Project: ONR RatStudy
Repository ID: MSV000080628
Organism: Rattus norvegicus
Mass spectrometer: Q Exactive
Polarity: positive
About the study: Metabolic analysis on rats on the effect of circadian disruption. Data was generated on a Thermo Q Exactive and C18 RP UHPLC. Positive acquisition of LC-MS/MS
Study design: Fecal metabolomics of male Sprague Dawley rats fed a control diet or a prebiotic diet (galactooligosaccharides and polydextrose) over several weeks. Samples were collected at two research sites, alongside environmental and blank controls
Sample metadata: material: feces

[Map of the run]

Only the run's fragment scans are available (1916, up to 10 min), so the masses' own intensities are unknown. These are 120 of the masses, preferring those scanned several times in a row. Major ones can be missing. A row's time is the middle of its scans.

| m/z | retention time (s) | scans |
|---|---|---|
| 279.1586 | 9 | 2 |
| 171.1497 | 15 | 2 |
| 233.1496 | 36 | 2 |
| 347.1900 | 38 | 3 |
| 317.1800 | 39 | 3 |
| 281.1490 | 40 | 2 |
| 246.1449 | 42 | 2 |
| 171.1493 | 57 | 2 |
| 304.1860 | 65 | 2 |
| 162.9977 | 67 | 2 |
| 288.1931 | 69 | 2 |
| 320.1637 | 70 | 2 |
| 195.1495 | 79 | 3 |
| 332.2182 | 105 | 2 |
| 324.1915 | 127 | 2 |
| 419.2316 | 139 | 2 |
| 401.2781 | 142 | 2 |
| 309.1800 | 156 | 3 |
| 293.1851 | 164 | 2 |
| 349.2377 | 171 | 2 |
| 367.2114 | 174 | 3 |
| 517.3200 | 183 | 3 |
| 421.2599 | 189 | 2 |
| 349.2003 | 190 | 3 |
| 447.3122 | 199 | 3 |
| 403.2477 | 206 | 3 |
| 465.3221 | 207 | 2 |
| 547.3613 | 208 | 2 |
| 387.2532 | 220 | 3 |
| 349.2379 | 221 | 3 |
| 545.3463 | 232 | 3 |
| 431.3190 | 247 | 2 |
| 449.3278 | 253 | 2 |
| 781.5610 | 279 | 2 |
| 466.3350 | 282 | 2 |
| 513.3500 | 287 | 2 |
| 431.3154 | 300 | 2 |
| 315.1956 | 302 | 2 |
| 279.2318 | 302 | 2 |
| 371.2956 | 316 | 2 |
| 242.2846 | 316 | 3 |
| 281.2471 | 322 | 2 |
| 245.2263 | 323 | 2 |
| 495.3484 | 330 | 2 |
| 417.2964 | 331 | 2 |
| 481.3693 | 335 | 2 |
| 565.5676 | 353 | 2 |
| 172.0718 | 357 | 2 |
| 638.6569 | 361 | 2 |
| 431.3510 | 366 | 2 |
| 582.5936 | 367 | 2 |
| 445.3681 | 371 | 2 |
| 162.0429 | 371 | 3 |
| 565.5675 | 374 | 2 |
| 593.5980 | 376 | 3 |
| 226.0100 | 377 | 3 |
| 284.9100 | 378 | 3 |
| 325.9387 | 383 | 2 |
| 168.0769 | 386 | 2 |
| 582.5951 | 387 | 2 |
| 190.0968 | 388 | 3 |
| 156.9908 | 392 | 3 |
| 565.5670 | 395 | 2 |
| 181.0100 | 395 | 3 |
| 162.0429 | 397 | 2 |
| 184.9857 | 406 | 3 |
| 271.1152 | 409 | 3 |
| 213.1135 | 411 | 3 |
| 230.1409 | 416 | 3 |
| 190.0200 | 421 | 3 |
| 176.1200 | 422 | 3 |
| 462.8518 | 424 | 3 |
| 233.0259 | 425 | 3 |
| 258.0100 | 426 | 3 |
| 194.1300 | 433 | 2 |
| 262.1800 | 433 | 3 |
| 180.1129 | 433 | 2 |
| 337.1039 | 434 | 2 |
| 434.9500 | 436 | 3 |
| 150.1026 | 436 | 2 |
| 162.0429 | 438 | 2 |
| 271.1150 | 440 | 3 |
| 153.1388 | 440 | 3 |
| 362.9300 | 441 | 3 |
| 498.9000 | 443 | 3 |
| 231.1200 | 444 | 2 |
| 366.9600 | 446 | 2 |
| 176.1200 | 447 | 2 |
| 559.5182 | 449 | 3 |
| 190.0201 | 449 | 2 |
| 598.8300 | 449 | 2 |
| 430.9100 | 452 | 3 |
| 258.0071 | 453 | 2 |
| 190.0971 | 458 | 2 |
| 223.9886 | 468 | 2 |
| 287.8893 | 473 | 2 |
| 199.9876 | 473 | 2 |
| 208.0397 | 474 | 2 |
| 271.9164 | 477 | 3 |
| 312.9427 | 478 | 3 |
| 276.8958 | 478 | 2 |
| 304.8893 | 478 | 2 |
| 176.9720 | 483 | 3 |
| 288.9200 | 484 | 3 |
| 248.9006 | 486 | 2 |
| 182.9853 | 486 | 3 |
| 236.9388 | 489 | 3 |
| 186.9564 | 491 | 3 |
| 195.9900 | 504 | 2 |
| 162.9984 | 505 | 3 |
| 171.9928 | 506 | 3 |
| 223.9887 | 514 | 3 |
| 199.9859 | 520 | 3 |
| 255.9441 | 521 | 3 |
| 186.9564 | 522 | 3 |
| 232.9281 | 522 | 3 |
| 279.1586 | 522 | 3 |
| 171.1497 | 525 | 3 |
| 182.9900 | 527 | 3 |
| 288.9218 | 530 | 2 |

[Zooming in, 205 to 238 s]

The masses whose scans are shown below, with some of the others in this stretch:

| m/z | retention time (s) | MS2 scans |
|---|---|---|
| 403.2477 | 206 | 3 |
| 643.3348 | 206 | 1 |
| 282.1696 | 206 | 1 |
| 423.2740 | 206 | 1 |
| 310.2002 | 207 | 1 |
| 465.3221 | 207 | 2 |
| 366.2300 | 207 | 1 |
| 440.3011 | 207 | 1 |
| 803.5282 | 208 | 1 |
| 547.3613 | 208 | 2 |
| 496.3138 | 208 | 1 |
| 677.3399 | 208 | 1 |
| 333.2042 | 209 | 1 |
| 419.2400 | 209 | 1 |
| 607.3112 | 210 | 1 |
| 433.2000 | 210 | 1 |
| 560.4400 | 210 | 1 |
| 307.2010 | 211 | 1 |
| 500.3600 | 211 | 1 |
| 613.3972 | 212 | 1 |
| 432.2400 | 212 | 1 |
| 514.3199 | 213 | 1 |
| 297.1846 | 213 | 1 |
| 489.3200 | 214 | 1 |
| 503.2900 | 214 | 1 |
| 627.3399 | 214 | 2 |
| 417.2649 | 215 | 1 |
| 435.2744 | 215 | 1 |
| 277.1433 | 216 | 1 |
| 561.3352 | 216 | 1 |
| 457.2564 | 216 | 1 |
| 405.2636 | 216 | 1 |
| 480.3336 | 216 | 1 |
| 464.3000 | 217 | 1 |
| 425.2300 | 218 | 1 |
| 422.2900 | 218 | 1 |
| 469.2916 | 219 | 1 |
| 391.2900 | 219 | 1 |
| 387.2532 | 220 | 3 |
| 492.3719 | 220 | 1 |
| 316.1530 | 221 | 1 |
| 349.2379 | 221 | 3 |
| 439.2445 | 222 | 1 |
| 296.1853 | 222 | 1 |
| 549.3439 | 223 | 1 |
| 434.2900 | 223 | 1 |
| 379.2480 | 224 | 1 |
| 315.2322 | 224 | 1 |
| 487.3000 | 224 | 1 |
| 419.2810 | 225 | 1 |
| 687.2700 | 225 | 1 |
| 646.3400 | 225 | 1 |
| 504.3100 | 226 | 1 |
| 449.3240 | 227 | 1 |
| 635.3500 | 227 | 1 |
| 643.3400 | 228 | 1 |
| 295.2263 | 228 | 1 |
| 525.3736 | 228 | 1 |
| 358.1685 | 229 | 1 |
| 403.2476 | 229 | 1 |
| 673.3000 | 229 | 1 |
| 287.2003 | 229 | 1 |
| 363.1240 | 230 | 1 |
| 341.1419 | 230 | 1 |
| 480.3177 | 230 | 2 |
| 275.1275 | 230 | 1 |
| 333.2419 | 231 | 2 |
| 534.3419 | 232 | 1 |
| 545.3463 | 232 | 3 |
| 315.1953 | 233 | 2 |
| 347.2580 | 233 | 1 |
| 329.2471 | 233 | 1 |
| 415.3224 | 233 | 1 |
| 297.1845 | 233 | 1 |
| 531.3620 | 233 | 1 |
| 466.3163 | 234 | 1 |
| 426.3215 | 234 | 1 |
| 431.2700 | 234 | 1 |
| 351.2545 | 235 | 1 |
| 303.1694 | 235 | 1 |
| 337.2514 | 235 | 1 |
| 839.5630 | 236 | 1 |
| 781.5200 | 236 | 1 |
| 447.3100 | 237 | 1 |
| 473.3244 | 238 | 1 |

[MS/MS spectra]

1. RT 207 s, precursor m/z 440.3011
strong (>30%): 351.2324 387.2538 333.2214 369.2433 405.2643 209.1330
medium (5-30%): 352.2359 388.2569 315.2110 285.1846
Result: Likely formula C24H38O6 ([M+NH4]+, ion C24H42NO6+). Estimated probability 0.90. Class: Steroids and steroid derivatives.
Peaks:
  m/z 405.2643 C24H37O5+
  m/z 387.2538 C24H35O4+
  m/z 369.2433 C24H33O3+
  m/z 351.2324 C24H31O2+
  m/z 209.1330 C16H17+
Possible structures for C24H38O6 [M+NH4]+ (probability):
  CC(CCC(=O)O)C1CCC2C3C(=O)C(O)C4CC(O)CCC4(C)C3CC(O)C12C (0.15)
  CC(CCC(=O)O)C1CCC2C3C(O)CC4CC(O)CCC4(C)C3C(=O)C(O)C12C (0.11)
  CC(CCC(=O)O)C1CCC2C3C(O)CC4CC(=O)C(O)CC4(C)C3CC(O)C12C (0.05)
  none of these (0.69)

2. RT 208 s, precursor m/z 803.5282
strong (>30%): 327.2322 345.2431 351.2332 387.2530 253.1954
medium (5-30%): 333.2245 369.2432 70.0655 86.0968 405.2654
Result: By mass alone: 86.0968 C5H12N+, 70.0655 C4H8N+.

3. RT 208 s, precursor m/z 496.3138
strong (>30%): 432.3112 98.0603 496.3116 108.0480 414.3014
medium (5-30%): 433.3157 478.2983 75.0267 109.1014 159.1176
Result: By mass alone: 159.1176 C12H15+, 109.1014 C8H13+.

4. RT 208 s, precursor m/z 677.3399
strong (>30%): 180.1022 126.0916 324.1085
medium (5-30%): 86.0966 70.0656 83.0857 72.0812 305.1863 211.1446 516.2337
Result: By mass alone: 86.0966 C5H12N+, 83.0857 C6H11+, 72.0812 C4H10N+, 70.0656 C4H8N+.

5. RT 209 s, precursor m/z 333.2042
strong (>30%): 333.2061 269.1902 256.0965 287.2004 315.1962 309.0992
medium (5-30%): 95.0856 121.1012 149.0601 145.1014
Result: Likely formula C20H28O4 ([M+H]+, ion C20H29O4+). Estimated probability 0.89.
Peaks:
  m/z 333.2061 precursor
  m/z 315.1962 C20H27O3+
  m/z 287.2004 C19H27O2+
  m/z 269.1902 C19H25O+
  m/z 149.0601 C9H9O2+
  m/z 145.1014 C11H13+
  m/z 121.1012 C9H13+
  m/z 95.0856 C7H11+

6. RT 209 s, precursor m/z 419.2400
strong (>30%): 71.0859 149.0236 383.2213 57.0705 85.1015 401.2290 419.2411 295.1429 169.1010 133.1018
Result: Neutral losses: H2O to 401.2290. By mass alone: 169.1010 C13H13+, 133.1018 C10H13+, 85.1015 C6H13+, 71.0859 C5H11+, 57.0705 C4H9+.

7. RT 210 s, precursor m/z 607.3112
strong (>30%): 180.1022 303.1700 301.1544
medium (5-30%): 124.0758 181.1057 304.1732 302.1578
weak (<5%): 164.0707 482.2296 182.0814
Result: Tentative composition C33H43N4O7+. Estimated probability 0.89. Class: Tetrapyrroles and derivatives.
Peaks:
  m/z 303.1700 C17H23N2O3+
  m/z 301.1544 C17H21N2O3+
  m/z 180.1022 C10H14NO2+
  m/z 124.0758 C7H10NO+

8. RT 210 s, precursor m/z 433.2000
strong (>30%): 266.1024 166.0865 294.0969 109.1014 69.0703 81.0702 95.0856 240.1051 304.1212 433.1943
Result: Tentative composition C22H29N2O7+. This scan alone may not settle the call. Estimated probability 0.69.
Peaks:
  m/z 433.1943 precursor
  m/z 304.1212 C19H16N2O2+•
  m/z 294.0969 C14H16NO6+
  m/z 266.1024 C13H16NO5+
  m/z 166.0865 C9H12NO2+
  m/z 109.1014 C8H13+
  m/z 95.0856 C7H11+
  m/z 81.0702 C6H9+
  m/z 69.0703 C5H9+

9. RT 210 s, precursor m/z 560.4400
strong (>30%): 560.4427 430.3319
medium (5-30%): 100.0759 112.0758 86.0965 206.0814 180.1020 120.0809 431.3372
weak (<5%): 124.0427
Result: Tentative composition C33H58N3O4+. This scan alone may not settle the call. Estimated probability 0.71.
Peaks:
  m/z 560.4427 precursor
  m/z 430.3319 C27H44NO3+
  m/z 206.0814 C11H12NO3+
  m/z 180.1020 C10H14NO2+
  m/z 120.0809 C8H10N+
  m/z 112.0758 C6H10NO+
  m/z 100.0759 C5H10NO+
  m/z 86.0965 C5H12N+

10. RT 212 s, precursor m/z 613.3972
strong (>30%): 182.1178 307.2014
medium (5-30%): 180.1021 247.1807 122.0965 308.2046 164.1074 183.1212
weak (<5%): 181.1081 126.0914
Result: Possibly a dimer of the ion at 307.2014. By mass alone: 164.1074 C10H14NO+, 122.0965 C8H12N+.

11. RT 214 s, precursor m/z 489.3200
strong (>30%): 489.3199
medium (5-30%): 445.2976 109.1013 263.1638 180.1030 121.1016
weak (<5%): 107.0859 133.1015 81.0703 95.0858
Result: By mass alone: 133.1015 C10H13+, 121.1016 C9H13+, 109.1013 C8H13+, 107.0859 C8H11+, 95.0858 C7H11+, 81.0703 C6H9+.

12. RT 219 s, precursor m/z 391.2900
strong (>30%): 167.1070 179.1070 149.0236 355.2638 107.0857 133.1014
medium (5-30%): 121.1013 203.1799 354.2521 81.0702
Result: By mass alone: 133.1014 C10H13+, 121.1013 C9H13+, 107.0857 C8H11+, 81.0702 C6H9+.

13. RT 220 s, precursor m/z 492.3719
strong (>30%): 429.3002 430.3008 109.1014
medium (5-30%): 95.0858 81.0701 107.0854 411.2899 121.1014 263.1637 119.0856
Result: By mass alone: 121.1014 C9H13+, 119.0856 C9H11+, 109.1014 C8H13+, 107.0854 C8H11+, 95.0858 C7H11+, 81.0701 C6H9+.

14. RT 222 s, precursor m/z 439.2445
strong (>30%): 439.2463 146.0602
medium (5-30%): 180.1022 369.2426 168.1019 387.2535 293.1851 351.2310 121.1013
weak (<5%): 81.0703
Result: Tentative composition C25H36NaO5+.

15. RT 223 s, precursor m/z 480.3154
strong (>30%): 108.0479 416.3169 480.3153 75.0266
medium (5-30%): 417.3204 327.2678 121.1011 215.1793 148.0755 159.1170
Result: Likely formula C27H45NO4S ([M+H]+, ion C27H46NO4S+). Estimated probability 0.71. Class: Steroids and steroid derivatives. This scan alone may not settle the call.
Peaks:
  m/z 480.3153 precursor
  m/z 416.3169 C26H42NO3+
  m/z 327.2678 C23H35O+
  m/z 215.1793 C16H23+
  m/z 159.1170 C12H15+
  m/z 148.0755 C9H10NO+
  m/z 121.1011 C9H13+
  m/z 108.0479 C3H10NOS+
  m/z 75.0266 C3H7S+
Possible structures for C27H45NO4S [M+H]+ (probability):
  CSCCNC(=O)CCC(C)C1CCC2C3C(O)CC4CC(O)CCC4(C)C3CC(=O)C12C (in silico) (0.08)
  CSCCNC(=O)CCC(C)C1CCC2C3C(=O)C(O)C4CC(O)CCC4(C)C3CCC12C (in silico) (0.05)
  none of these (0.87)

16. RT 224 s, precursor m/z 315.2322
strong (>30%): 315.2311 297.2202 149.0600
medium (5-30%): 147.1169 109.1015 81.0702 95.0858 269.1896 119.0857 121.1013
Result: The ion is C21H31O2+. Estimated probability 1.00.
Peaks:
  m/z 315.2311 precursor
  m/z 297.2202 C21H29O+
  m/z 269.1896 C19H25O+
  m/z 149.0600 C9H9O2+
  m/z 147.1169 C11H15+
  m/z 121.1013 C9H13+
  m/z 119.0857 C9H11+
  m/z 109.1015 C8H13+
  m/z 95.0858 C7H11+
  m/z 81.0702 C6H9+

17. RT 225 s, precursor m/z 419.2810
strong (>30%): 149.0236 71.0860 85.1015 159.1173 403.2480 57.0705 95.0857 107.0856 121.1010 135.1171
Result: The ion is C25H39O5+. Estimated probability 0.98.
Peaks:
  m/z 403.2480 C24H35O5+
  m/z 159.1173 C12H15+
  m/z 149.0236 C8H5O3+
  m/z 135.1171 C10H15+
  m/z 121.1010 C9H13+
  m/z 107.0856 C8H11+
  m/z 95.0857 C7H11+
  m/z 85.1015 C6H13+
  m/z 71.0860 C5H11+
  m/z 57.0705 C4H9+

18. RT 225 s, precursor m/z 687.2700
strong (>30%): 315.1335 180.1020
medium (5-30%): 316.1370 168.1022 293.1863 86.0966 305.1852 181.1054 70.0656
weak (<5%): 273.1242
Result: By mass alone: 86.0966 C5H12N+, 70.0656 C4H8N+.

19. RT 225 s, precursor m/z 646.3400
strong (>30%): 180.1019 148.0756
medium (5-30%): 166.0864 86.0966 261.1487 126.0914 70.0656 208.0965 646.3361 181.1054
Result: By mass alone: 86.0966 C5H12N+, 70.0656 C4H8N+.

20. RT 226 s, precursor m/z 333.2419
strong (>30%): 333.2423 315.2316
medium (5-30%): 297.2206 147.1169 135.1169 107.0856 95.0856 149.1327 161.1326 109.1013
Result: Likely formula C21H32O3 ([M+H]+, ion C21H33O3+). Estimated probability 0.86. Class: Steroids and steroid derivatives.
Peaks:
  m/z 333.2423 precursor
  m/z 315.2316 C21H31O2+
  m/z 297.2206 C21H29O+
  m/z 161.1326 C12H17+
  m/z 149.1327 C11H17+
  m/z 147.1169 C11H15+
  m/z 135.1169 C10H15+
  m/z 109.1013 C8H13+
  m/z 107.0856 C8H11+
  m/z 95.0856 C7H11+

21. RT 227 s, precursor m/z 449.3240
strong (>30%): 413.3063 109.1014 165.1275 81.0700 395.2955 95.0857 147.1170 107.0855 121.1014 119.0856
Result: The ion is C27H45O5+. Estimated probability 1.00.
Peaks:
  m/z 413.3063 C27H41O3+
  m/z 395.2955 C27H39O2+
  m/z 165.1275 C11H17O+
  m/z 147.1170 C11H15+
  m/z 121.1014 C9H13+
  m/z 119.0856 C9H11+
  m/z 109.1014 C8H13+
  m/z 107.0855 C8H11+
  m/z 95.0857 C7H11+
  m/z 81.0700 C6H9+

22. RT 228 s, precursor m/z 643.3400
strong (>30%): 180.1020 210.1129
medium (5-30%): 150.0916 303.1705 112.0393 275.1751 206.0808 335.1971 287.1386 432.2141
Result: By mass alone: 112.0393 C5H6NO2+.

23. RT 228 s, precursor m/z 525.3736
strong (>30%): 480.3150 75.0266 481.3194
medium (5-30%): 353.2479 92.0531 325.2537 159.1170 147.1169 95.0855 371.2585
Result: Neutral losses: C2H7N to 480.3150. By mass alone: 159.1170 C12H15+, 147.1169 C11H15+, 95.0855 C7H11+.

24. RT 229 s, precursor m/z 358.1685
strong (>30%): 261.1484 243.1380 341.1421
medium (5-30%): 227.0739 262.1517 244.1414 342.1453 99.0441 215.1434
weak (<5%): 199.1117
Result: Likely formula C17H24O5S ([M+NH4]+, ion C17H28NO5S+). Estimated probability 0.97.
Peaks:
  m/z 341.1421 C17H25O5S+
  m/z 261.1484 C16H21O3+
  m/z 243.1380 C16H19O2+
  m/z 227.0739 C11H15O3S+
  m/z 215.1434 C15H19O+
  m/z 199.1117 C14H15O+
  m/z 99.0441 C5H7O2+

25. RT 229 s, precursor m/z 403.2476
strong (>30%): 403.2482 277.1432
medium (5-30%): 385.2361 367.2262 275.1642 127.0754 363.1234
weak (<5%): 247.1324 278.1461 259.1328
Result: The ion is C24H35O5+. Estimated probability 1.00. Class: Steroids and steroid derivatives.
Peaks:
  m/z 403.2482 precursor
  m/z 385.2361 C24H33O4+
  m/z 367.2262 C24H31O3+
  m/z 277.1432 C16H21O4+
  m/z 275.1642 C17H23O3+
  m/z 259.1328 C16H19O3+
  m/z 247.1324 C15H19O3+
  m/z 127.0754 C7H11O2+

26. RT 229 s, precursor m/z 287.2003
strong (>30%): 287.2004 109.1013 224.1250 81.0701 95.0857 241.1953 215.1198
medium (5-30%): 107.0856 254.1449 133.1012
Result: The ion is C19H27O2+. Estimated probability 1.00.
Peaks:
  m/z 287.2004 precursor
  m/z 241.1953 C18H25+
  m/z 133.1012 C10H13+
  m/z 109.1013 C8H13+
  m/z 107.0856 C8H11+
  m/z 95.0857 C7H11+
  m/z 81.0701 C6H9+

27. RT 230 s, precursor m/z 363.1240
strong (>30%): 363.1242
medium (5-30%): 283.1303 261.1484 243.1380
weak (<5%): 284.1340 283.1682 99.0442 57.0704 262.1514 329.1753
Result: Appears at about the same time as scan 24, and the two masses fit one molecule, C17H24O5S, as [M+NH4]+ there and [M+Na]+ here. The ion is then C17H24NaO5S+.
Peaks:
  m/z 363.1242 precursor
  m/z 283.1682 C17H24NaO2+
  m/z 283.1303 C16H20NaO3+
  m/z 261.1484 C16H21O3+
  m/z 99.0442 C5H7O2+
  m/z 57.0704 C4H9+

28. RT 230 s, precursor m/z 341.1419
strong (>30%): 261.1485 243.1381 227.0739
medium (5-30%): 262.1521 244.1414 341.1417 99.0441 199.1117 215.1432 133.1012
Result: Comes out with scan 24, and together they fit one molecule, C17H24O5S, as [M+NH4]+ there and [M+H]+ here. The ion is then C17H25O5S+.
Peaks:
  m/z 341.1417 precursor
  m/z 261.1485 C16H21O3+
  m/z 243.1381 C16H19O2+
  m/z 227.0739 C11H15O3S+
  m/z 215.1432 C15H19O+
  m/z 199.1117 C14H15O+
  m/z 133.1012 C10H13+
  m/z 99.0441 C5H7O2+

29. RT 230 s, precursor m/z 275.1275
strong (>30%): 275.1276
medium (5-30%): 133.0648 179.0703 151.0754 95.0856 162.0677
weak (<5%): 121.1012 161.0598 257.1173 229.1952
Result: The ion is C16H19O4+. Estimated probability 1.00.
Peaks:
  m/z 275.1276 precursor
  m/z 257.1173 C16H17O3+
  m/z 179.0703 C10H11O3+
  m/z 162.0677 C10H10O2+•
  m/z 161.0598 C10H9O2+
  m/z 151.0754 C9H11O2+
  m/z 133.0648 C9H9O+
  m/z 121.1012 C9H13+
  m/z 95.0856 C7H11+

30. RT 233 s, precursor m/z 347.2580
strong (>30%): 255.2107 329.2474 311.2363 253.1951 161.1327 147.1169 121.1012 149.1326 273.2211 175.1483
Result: Level 3: related to the [M+H-H2O]+ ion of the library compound, CC(C=CC(=O)O)C1CCC2C3CCC4CC(O)CCC4(C)C3CC(O)C12C, with -C2H2 (-26.0157 Da). Ion formula C22H35O3+. The scaffold is a hypothesis.
Peaks:
  m/z 329.2474 C22H33O2+
  m/z 311.2363 C22H31O+
  m/z 255.2107 C19H27+
  m/z 253.1951 C19H25+
  m/z 175.1483 C13H19+
  m/z 161.1327 C12H17+
  m/z 149.1326 C11H17+
  m/z 147.1169 C11H15+
  m/z 121.1012 C9H13+

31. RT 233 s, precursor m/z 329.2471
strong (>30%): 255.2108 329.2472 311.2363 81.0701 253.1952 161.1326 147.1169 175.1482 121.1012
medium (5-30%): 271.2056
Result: The ion is C22H33O2+. Estimated probability 1.00. Class: Steroids and steroid derivatives.
Peaks:
  m/z 329.2472 precursor
  m/z 311.2363 C22H31O+
  m/z 271.2056 C19H27O+
  m/z 255.2108 C19H27+
  m/z 253.1952 C19H25+
  m/z 175.1482 C13H19+
  m/z 161.1326 C12H17+
  m/z 147.1169 C11H15+
  m/z 121.1012 C9H13+
  m/z 81.0701 C6H9+

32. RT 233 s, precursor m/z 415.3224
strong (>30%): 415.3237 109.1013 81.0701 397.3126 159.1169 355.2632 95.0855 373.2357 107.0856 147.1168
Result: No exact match. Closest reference: zymosterone, CC(C)=CCCC(C)C1CCC2C3=C(CCC21C)C1(C)CCC(=O)CC1CC3 ([M+H]+ 383.3308), shifted by +31.9898 (+O2). So [M+H]+ of C27H42O3. The formula is firmer than the structure.
Peaks:
  m/z 415.3237 precursor
  m/z 397.3126 C27H41O2+
  m/z 159.1169 C12H15+
  m/z 147.1168 C11H15+
  m/z 109.1013 C8H13+
  m/z 107.0856 C8H11+
  m/z 95.0855 C7H11+
  m/z 81.0701 C6H9+

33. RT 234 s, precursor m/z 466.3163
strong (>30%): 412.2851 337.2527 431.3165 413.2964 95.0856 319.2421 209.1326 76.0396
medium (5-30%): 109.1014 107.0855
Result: Level 2: glycocholic acid | C26H43NO6 | [M+H]+ | CC(CCC(=O)NCC(=O)O)C1CCC2C3C(O)CC4CC(O)CCC4(C)C3CC(O)C12C. (Lipids and lipid-like molecules / Steroids and steroid derivatives).
Peaks:
  m/z 412.2851 C26H38NO3+
  m/z 337.2527 C24H33O+
  m/z 319.2421 C24H31+
  m/z 209.1326 C16H17+
  m/z 109.1014 C8H13+
  m/z 107.0855 C8H11+
  m/z 95.0856 C7H11+
  m/z 76.0396 C2H6NO2+

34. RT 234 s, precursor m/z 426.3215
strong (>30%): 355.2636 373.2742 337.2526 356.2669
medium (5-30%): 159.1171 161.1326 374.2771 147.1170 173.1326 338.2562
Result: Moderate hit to cholic acid, OC1CC2C(C(O)CC3CC(O)CCC32C)C2CCC(C(C)CCC(=O)O)C12C; C24H40O5 as [M+NH4]+. The formula is firmer than the structure.
Peaks:
  m/z 373.2742 C24H37O3+
  m/z 355.2636 C24H35O2+
  m/z 337.2526 C24H33O+
  m/z 173.1326 C13H17+
  m/z 161.1326 C12H17+
  m/z 159.1171 C12H15+
  m/z 147.1170 C11H15+

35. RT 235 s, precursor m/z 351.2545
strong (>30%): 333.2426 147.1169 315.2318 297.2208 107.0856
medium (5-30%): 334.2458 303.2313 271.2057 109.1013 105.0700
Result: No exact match. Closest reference: aphidicolin, CC1(CO)C(O)CCC2(C)C1CCC1CC3CC12CCC3(O)CO ([M+H-H2O]+ 321.2424), shifted by +30.0106 (+CH2O). That gives C21H35O4+. Treat the relationship as a lead only.
Peaks:
  m/z 333.2426 C21H33O3+
  m/z 315.2318 C21H31O2+
  m/z 303.2313 C20H31O2+
  m/z 297.2208 C21H29O+
  m/z 147.1169 C11H15+
  m/z 109.1013 C8H13+
  m/z 107.0856 C8H11+
  m/z 105.0700 C8H9+

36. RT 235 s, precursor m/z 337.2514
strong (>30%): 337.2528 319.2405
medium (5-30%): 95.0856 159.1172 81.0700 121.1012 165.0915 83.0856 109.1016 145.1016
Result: Tentative composition C24H33O+. This scan alone may not settle the call. Estimated probability 0.73.
Peaks:
  m/z 337.2528 precursor
  m/z 319.2405 C24H31+
  m/z 159.1172 C12H15+
  m/z 145.1016 C11H13+
  m/z 121.1012 C9H13+
  m/z 109.1016 C8H13+
  m/z 95.0856 C7H11+
  m/z 83.0856 C6H11+
  m/z 81.0700 C6H9+

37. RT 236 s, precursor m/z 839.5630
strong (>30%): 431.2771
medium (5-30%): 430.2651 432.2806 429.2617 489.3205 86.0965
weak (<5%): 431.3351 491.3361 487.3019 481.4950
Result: Appears at about the same time as scan 34, and together they fit one molecule, C24H40O5, as [M+NH4]+ there and [2M+Na]+ here. The ion is then C48H80NaO10+.
Peaks:
  m/z 431.3351 C24H47O6+

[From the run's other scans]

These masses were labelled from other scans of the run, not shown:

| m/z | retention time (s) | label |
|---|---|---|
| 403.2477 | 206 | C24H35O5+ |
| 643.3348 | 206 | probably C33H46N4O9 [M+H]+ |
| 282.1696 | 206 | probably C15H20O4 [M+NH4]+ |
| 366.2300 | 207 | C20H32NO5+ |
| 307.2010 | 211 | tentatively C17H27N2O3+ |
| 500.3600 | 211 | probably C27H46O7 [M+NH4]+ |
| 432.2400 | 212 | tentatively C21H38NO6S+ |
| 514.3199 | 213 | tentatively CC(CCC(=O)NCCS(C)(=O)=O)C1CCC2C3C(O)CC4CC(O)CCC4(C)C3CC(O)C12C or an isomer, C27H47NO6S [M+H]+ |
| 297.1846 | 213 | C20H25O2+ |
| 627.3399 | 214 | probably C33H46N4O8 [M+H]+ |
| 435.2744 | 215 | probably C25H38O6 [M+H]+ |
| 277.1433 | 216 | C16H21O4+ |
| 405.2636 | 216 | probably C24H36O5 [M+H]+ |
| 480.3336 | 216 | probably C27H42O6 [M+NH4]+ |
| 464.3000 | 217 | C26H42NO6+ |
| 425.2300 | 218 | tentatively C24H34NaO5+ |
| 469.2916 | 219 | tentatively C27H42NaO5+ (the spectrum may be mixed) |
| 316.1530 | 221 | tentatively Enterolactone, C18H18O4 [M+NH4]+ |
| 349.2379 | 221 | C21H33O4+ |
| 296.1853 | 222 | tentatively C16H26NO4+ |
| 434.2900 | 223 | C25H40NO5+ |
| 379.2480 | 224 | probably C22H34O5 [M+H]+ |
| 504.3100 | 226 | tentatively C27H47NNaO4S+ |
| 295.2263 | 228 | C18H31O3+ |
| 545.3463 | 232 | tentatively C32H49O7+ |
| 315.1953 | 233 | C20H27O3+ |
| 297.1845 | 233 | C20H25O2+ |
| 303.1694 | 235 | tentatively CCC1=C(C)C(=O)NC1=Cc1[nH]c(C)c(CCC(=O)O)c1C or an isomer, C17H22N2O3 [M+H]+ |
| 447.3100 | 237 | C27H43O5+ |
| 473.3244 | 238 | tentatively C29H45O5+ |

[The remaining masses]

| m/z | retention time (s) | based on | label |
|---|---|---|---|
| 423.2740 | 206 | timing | probably [M+H]+ of the molecule that gives 440.3011 (C24H38O6) |
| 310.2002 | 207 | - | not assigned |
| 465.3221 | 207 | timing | probably [M+H-H2O]+ of the molecule that gives 500.3600 (C27H46O7) |
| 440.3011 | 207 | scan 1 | probably C24H38O6 [M+NH4]+ |
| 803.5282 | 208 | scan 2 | not assigned |
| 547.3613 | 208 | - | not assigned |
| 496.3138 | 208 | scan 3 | not assigned |
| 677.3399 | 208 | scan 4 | not assigned |
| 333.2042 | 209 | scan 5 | probably C20H28O4 [M+H]+ |
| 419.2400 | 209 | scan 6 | not assigned |
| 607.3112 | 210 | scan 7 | tentatively C33H43N4O7+ |
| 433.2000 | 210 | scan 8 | tentatively C22H29N2O7+ |
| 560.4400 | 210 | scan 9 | tentatively C33H58N3O4+ |
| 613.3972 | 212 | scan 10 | not assigned |
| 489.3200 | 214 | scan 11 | not assigned |
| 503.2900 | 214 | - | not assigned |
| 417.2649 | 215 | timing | probably [M+H-H2O]+ of the molecule that gives 435.2744 (C25H38O6) |
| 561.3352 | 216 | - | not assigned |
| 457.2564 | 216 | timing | probably [M+Na]+ of the molecule that gives 435.2744 (C25H38O6) |
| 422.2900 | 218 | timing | probably [M+NH4]+ of the molecule that gives 405.2636 (C24H36O5) |
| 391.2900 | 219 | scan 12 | not assigned |
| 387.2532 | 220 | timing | probably [M+H-H2O]+ of the molecule that gives 405.2636 (C24H36O5) |
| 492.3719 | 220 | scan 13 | not assigned |
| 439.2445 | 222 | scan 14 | tentatively C25H36NaO5+ |
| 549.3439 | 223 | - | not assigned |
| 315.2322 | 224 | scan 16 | C21H31O2+ |
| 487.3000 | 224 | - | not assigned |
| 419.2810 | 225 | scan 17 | C25H39O5+ |
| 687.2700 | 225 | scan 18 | not assigned |
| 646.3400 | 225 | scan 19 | not assigned |
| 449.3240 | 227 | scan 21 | C27H45O5+ |
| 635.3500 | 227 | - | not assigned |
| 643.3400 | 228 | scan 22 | not assigned |
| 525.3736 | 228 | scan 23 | not assigned |
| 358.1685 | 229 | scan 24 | probably C17H24O5S [M+NH4]+ |
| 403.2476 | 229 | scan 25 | C24H35O5+ |
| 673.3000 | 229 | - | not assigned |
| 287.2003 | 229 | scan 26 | C19H27O2+ |
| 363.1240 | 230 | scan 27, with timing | probably [M+Na]+ of the molecule that gives 358.1685 (C17H24O5S) |
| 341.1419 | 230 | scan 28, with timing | probably [M+H]+ of the molecule that gives 358.1685 (C17H24O5S) |
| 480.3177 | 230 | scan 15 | probably C27H45NO4S [M+H]+ |
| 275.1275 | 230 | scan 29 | C16H19O4+ |
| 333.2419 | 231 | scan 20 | probably C21H32O3 [M+H]+ |
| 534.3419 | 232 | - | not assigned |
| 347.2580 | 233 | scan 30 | C22H35O3+ |
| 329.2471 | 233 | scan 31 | C22H33O2+ |
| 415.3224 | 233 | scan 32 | probably C27H42O3 [M+H]+ |
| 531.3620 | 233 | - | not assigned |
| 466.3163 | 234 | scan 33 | putatively glycocholic acid, C26H43NO6 [M+H]+ |
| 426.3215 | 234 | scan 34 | tentatively cholic acid or an isomer, C24H40O5 [M+NH4]+ |
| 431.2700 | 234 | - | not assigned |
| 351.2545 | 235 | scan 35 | C21H35O4+ |
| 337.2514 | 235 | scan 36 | tentatively C24H33O+ |
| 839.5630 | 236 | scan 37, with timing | probably [2M+Na]+ of the molecule that gives 426.3215 (tentatively cholic acid or an isomer) |
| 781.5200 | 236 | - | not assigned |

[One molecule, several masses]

- At 207 s, 2 masses probably come from one molecule, C24H38O6: 440.3011 [M+NH4]+ and 423.2740 [M+H]+.
- At 211 s, 2 masses probably come from one molecule, C27H46O7: 500.3600 [M+NH4]+ and 465.3221 [M+H-H2O]+.
- At 215 s, 3 masses probably come from one molecule, C25H38O6: 435.2744 [M+H]+, 457.2564 [M+Na]+ and 417.2649 [M+H-H2O]+.
- At 216 s, 3 masses probably come from one molecule, C24H36O5: 405.2636 [M+H]+, 422.2900 [M+NH4]+ and 387.2532 [M+H-H2O]+.
- At 229 s, 3 masses probably come from one molecule, C17H24O5S: 358.1685 [M+NH4]+, 341.1419 [M+H]+ and 363.1240 [M+Na]+.
- At 234 s, 2 masses probably come from one molecule, tentatively cholic acid or an isomer (C24H40O5): 426.3215 [M+NH4]+ and 839.5630 [2M+Na]+.